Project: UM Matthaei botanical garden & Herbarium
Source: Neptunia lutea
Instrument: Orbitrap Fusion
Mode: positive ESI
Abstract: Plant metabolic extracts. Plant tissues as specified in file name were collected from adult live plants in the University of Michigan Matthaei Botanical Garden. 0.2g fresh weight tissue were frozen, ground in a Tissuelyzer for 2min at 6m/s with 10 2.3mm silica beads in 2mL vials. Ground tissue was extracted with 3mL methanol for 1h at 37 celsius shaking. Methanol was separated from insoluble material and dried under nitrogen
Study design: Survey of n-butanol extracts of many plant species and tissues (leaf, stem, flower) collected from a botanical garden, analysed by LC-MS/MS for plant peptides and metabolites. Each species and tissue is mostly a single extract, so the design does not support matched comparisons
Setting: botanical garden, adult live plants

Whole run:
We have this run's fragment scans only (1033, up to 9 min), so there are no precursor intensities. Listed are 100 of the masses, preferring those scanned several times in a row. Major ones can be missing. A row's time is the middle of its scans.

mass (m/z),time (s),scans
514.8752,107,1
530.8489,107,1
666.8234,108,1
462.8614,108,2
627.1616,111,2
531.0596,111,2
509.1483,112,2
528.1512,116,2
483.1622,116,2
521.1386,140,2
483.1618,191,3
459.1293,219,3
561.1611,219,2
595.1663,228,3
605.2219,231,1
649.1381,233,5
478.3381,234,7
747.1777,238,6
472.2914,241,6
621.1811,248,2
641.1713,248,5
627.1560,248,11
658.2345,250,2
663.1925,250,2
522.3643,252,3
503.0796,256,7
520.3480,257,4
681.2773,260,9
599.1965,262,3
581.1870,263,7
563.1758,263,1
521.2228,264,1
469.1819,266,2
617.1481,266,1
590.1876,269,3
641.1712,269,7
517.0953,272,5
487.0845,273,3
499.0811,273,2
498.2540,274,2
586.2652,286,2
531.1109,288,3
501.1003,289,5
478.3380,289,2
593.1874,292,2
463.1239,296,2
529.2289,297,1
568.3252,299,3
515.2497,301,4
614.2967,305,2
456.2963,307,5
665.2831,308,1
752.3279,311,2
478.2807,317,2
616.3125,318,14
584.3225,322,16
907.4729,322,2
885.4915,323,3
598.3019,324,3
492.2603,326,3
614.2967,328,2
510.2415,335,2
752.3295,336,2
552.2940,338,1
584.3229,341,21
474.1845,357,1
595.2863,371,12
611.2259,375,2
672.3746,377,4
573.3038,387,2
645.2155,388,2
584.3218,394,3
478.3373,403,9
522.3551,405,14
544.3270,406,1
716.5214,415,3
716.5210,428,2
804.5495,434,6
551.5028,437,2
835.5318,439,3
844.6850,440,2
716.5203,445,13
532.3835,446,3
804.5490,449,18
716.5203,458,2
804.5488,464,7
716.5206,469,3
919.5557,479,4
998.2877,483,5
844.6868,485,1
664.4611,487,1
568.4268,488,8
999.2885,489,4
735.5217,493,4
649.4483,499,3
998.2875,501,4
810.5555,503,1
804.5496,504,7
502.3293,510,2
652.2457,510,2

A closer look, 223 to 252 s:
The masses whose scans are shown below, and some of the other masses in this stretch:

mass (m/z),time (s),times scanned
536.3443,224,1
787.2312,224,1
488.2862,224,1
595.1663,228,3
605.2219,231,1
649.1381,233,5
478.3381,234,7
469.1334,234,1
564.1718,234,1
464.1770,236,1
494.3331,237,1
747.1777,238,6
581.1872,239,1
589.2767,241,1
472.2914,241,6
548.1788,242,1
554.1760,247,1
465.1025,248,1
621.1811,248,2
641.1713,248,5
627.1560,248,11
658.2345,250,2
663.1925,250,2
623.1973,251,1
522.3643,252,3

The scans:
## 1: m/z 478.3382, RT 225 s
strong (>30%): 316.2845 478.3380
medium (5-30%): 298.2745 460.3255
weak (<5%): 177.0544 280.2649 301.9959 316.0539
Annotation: Likely formula C24H47NO8 ([M+H]+, ion C24H48NO8+). Confidence 0.97.
Peak formulas, by exact mass: 478.3380 precursor | 460.3255 C24H46NO7+ | 316.2845 C18H38NO3+ | 298.2745 C18H36NO2+ | 280.2649 C18H34NO+ | 177.0544 C10H9O3+

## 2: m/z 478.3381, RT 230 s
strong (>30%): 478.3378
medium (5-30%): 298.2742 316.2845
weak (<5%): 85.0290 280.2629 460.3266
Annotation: Likely formula C24H47NO8 ([M+H]+, ion C24H48NO8+). Confidence 0.97.
Peak formulas, by exact mass: 478.3378 precursor | 460.3266 C24H46NO7+ | 316.2845 C18H38NO3+ | 298.2742 C18H36NO2+ | 280.2629 C18H34NO+ | 85.0290 C4H5O2+

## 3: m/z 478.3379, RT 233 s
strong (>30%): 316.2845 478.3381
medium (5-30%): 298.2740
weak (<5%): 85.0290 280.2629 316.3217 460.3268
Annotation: Likely formula C24H47NO8 ([M+H]+, ion C24H48NO8+). Confidence 0.98.
Peak formulas, by exact mass: 478.3381 precursor | 460.3268 C24H46NO7+ | 316.3217 C19H42NO2+ | 316.2845 C18H38NO3+ | 298.2740 C18H36NO2+ | 280.2629 C18H34NO+ | 85.0290 C4H5O2+

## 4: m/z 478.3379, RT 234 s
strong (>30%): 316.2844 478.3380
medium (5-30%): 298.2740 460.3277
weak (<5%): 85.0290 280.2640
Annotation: Likely formula C24H47NO8 ([M+H]+, ion C24H48NO8+). Confidence 0.98.
Peak formulas, by exact mass: 478.3380 precursor | 460.3277 C24H46NO7+ | 316.2844 C18H38NO3+ | 298.2740 C18H36NO2+ | 280.2640 C18H34NO+ | 85.0290 C4H5O2+

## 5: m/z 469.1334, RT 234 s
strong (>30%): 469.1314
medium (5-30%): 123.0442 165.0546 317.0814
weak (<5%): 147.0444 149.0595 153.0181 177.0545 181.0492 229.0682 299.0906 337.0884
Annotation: Best ion formula, uncertain: C19H26NaO12+. This scan alone may not settle the call. Confidence 0.78.
Peak formulas, by exact mass: 469.1314 precursor | 337.0884 C14H18NaO8+ | 229.0682 C8H14NaO6+ | 181.0492 C9H9O4+ | 177.0545 C10H9O3+ | 165.0546 C9H9O3+ | 153.0181 C7H5O4+ | 149.0595 C9H9O2+ | 147.0444 C9H7O2+ | 123.0442 C7H7O2+
Ranked candidates for C19H26O12 [M+Na]+: COC(=O)c1ccc(OC2OC(CO)C(O)C(O)C2OC2OCC(O)(CO)C2O)cc1: 10% | Gaultherin, COC(=O)c1ccccc1OC1OC(COC2OCC(O)C(O)C2O)C(O)C(O)C1O: 4% | Bungeiside D, CC(=O)c1ccc(OC2OC(COC3OCC(O)C(O)C3O)C(O)C(O)C2O)cc1O: 3% | Cinnacasolide A, COC(=O)c1cccc(OC2OC(COC3OCC(O)(CO)C3O)C(O)C(O)C2O)c1: 3% | something else: 80%

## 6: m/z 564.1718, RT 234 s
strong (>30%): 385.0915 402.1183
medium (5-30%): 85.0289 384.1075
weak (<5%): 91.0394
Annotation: Best ion formula, uncertain: C26H30NO13+. Confidence 0.79.
Peak formulas, by exact mass: 402.1183 C20H20NO8+ | 385.0915 C20H17O8+ | 384.1075 C20H18NO7+ | 91.0394 C3H7O3+ | 85.0289 C4H5O2+

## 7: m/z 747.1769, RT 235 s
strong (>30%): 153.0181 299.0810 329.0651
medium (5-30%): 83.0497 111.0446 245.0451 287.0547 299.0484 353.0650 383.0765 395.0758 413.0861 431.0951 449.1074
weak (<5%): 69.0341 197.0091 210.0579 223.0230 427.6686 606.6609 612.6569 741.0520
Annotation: Likely formula C34H34O19 ([M+H]+, ion C34H35O19+). Confidence 0.98.
Peak formulas, by exact mass: 449.1074 C21H21O11+ | 413.0861 C21H17O9+ | 395.0758 C21H15O8+ | 383.0765 C20H15O8+ | 353.0650 C19H13O7+ | 329.0651 C17H13O7+ | 287.0547 C15H11O6+ | 245.0451 C13H9O5+ | 223.0230 C10H7O6+ | 197.0091 C8H5O6+ | 153.0181 C7H5O4+ | 111.0446 C6H7O2+ | 83.0497 C5H7O+ | 69.0341 C4H5O+

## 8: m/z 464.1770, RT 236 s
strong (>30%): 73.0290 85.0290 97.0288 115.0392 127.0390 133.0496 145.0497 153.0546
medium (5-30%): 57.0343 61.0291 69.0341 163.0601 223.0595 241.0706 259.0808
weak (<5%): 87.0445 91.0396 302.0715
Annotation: C19H26O12, seen as [M+NH4]+. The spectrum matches Gaultherin, COC(=O)c1ccccc1OC1OC(COC2OCC(O)C(O)C2O)C(O)C(O)C1O (MSI level 2). No standard was run, so an isomer is possible.
Peak formulas, by exact mass: 259.0808 C11H15O7+ | 241.0706 C11H13O6+ | 223.0595 C11H11O5+ | 163.0601 C6H11O5+ | 153.0546 C8H9O3+ | 145.0497 C6H9O4+ | 133.0496 C5H9O4+ | 127.0390 C6H7O3+ | 115.0392 C5H7O3+ | 97.0288 C5H5O2+ | 91.0396 C3H7O3+ | 87.0445 C4H7O2+ | 85.0290 C4H5O2+ | 73.0290 C3H5O2+ | 69.0341 C4H5O+ | 61.0291 C2H5O2+ | 57.0343 C3H5O+

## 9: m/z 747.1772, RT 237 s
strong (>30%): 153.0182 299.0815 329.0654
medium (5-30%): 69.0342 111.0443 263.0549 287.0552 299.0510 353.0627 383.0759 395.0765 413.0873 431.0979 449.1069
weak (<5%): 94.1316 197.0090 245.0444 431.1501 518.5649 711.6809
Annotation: Likely formula C34H34O19 ([M+H]+, ion C34H35O19+). Confidence 0.98. Class: Flavonoids.
Peak formulas, by exact mass: 449.1069 C21H21O11+ | 431.1501 C26H23O6+ | 431.0979 C21H19O10+ | 413.0873 C21H17O9+ | 395.0765 C21H15O8+ | 383.0759 C20H15O8+ | 329.0654 C17H13O7+ | 287.0552 C15H11O6+ | 263.0549 C13H11O6+ | 245.0444 C13H9O5+ | 197.0090 C8H5O6+ | 153.0182 C7H5O4+ | 111.0443 C6H7O2+ | 69.0342 C4H5O+

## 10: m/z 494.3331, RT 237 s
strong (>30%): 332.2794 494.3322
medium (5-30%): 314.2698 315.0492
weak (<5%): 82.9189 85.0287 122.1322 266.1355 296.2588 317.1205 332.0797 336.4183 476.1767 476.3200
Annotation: Likely formula C24H47NO9 ([M+H]+, ion C24H48NO9+). Confidence 0.94. Class: Fatty Acyls.
Peak formulas, by exact mass: 494.3322 precursor | 476.3200 C24H46NO8+ | 332.2794 C18H38NO4+ | 314.2698 C18H36NO3+ | 296.2588 C18H34NO2+ | 85.0287 C4H5O2+

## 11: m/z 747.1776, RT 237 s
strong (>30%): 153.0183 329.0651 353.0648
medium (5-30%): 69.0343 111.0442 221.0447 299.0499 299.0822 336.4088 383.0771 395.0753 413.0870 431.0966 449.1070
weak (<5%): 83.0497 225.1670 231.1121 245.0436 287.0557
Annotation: Likely formula C34H34O19 ([M+H]+, ion C34H35O19+). Confidence 0.98. Class: Flavonoids.
Peak formulas, by exact mass: 449.1070 C21H21O11+ | 431.0966 C21H19O10+ | 413.0870 C21H17O9+ | 395.0753 C21H15O8+ | 383.0771 C20H15O8+ | 353.0648 C19H13O7+ | 329.0651 C17H13O7+ | 287.0557 C15H11O6+ | 245.0436 C13H9O5+ | 221.0447 C11H9O5+ | 153.0183 C7H5O4+ | 111.0442 C6H7O2+ | 83.0497 C5H7O+ | 69.0343 C4H5O+

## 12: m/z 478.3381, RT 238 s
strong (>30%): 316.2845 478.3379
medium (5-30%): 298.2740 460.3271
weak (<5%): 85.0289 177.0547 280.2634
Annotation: Likely formula C24H47NO8 ([M+H]+, ion C24H48NO8+). Confidence 0.97.
Peak formulas, by exact mass: 478.3379 precursor | 460.3271 C24H46NO7+ | 316.2845 C18H38NO3+ | 298.2740 C18H36NO2+ | 280.2634 C18H34NO+ | 177.0547 C10H9O3+ | 85.0289 C4H5O2+

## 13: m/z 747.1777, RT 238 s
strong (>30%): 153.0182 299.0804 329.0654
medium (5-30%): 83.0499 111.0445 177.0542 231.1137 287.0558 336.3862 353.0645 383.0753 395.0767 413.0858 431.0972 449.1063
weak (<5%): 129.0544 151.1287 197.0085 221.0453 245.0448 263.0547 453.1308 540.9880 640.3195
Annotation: Likely formula C34H34O19 ([M+H]+, ion C34H35O19+). Confidence 0.97. Class: Flavonoids.
Peak formulas, by exact mass: 449.1063 C21H21O11+ | 431.0972 C21H19O10+ | 413.0858 C21H17O9+ | 395.0767 C21H15O8+ | 383.0753 C20H15O8+ | 353.0645 C19H13O7+ | 329.0654 C17H13O7+ | 287.0558 C15H11O6+ | 263.0547 C13H11O6+ | 245.0448 C13H9O5+ | 221.0453 C11H9O5+ | 197.0085 C8H5O6+ | 177.0542 C10H9O3+ | 153.0182 C7H5O4+ | 129.0544 C6H9O3+ | 111.0445 C6H7O2+ | 83.0499 C5H7O+

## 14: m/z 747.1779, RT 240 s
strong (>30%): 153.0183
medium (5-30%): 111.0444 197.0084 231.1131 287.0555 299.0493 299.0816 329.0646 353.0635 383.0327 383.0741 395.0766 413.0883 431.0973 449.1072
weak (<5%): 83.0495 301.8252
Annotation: Likely formula C34H34O19 ([M+H]+, ion C34H35O19+). Confidence 0.98. Class: Flavonoids.
Peak formulas, by exact mass: 449.1072 C21H21O11+ | 431.0973 C21H19O10+ | 413.0883 C21H17O9+ | 395.0766 C21H15O8+ | 329.0646 C17H13O7+ | 287.0555 C15H11O6+ | 197.0084 C8H5O6+ | 153.0183 C7H5O4+ | 111.0444 C6H7O2+ | 83.0495 C5H7O+

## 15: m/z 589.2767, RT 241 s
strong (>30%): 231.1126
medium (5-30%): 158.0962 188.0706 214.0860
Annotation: Candidate ion formulas, none certain: C30H41N2O10+ 0.09. Low-mass fragments fit 158.0962 C11H12N+.

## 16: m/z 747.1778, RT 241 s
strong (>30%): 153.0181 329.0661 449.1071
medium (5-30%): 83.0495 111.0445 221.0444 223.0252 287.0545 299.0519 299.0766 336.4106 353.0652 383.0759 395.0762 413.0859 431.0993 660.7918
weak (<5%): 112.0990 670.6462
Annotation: Likely formula C34H34O19 ([M+H]+, ion C34H35O19+). Confidence 0.98.
Peak formulas, by exact mass: 449.1071 C21H21O11+ | 431.0993 C21H19O10+ | 413.0859 C21H17O9+ | 395.0762 C21H15O8+ | 383.0759 C20H15O8+ | 353.0652 C19H13O7+ | 329.0661 C17H13O7+ | 299.0766 C13H15O8+ | 287.0545 C15H11O6+ | 221.0444 C11H9O5+ | 153.0181 C7H5O4+ | 111.0445 C6H7O2+ | 83.0495 C5H7O+

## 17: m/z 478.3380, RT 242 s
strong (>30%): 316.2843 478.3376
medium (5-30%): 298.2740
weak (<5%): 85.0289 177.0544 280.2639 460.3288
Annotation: Composition C24H48NO8+; not identified further. Confidence 0.99.
Peak formulas, by exact mass: 478.3376 precursor | 460.3288 C24H46NO7+ | 316.2843 C18H38NO3+ | 298.2740 C18H36NO2+ | 280.2639 C18H34NO+ | 177.0544 C10H9O3+ | 85.0289 C4H5O2+

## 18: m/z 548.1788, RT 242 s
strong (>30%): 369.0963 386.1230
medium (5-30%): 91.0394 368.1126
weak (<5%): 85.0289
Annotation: Best ion formula, uncertain: C26H30NO12+. This scan alone may not settle the call. Confidence 0.73.
Peak formulas, by exact mass: 386.1230 C20H20NO7+ | 369.0963 C20H17O7+ | 368.1126 C20H18NO6+ | 91.0394 C3H7O3+ | 85.0289 C4H5O2+

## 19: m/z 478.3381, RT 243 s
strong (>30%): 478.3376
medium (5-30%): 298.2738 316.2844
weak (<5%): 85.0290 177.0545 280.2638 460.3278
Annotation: Likely formula C24H47NO8 ([M+H]+, ion C24H48NO8+). Confidence 0.98.
Peak formulas, by exact mass: 478.3376 precursor | 460.3278 C24H46NO7+ | 316.2844 C18H38NO3+ | 298.2738 C18H36NO2+ | 280.2638 C18H34NO+ | 177.0545 C10H9O3+ | 85.0290 C4H5O2+

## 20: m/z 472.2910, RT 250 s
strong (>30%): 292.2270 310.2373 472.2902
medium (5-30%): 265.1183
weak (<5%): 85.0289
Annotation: Likely formula C24H41NO8 ([M+H]+, ion C24H42NO8+). Confidence 0.87. Class: Fatty Acyls.
Peak formulas, by exact mass: 472.2902 precursor | 310.2373 C18H32NO3+ | 292.2270 C18H30NO2+ | 85.0289 C4H5O2+

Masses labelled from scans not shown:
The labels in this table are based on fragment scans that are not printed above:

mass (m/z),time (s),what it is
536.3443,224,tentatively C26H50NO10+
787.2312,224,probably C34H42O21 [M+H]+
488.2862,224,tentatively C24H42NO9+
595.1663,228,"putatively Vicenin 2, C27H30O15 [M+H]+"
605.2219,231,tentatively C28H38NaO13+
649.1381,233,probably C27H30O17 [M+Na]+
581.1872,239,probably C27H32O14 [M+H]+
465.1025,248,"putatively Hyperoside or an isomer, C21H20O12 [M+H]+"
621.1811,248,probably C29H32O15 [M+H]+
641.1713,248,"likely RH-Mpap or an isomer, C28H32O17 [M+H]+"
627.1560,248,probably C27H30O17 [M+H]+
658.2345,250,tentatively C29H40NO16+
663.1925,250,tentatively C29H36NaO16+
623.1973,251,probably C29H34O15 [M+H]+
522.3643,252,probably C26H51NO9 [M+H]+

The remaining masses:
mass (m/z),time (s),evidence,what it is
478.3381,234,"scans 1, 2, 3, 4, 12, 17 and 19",probably C24H47NO8 [M+H]+
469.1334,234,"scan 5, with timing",probably [M+Na]+ of the molecule that gives 464.1770 (putatively Gaultherin or an isomer)
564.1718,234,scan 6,tentatively C26H30NO13+
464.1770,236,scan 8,"putatively Gaultherin or an isomer, C19H26O12 [M+NH4]+"
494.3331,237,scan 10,probably C24H47NO9 [M+H]+
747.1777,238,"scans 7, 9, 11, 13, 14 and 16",probably C34H34O19 [M+H]+
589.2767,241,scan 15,unknown
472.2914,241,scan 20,probably C24H41NO8 [M+H]+
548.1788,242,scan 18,tentatively C26H30NO12+
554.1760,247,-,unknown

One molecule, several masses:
- At 236 s, 2 masses probably come from one molecule, putatively Gaultherin or an isomer (C19H26O12): 464.1770 [M+NH4]+ and 469.1334 [M+Na]+.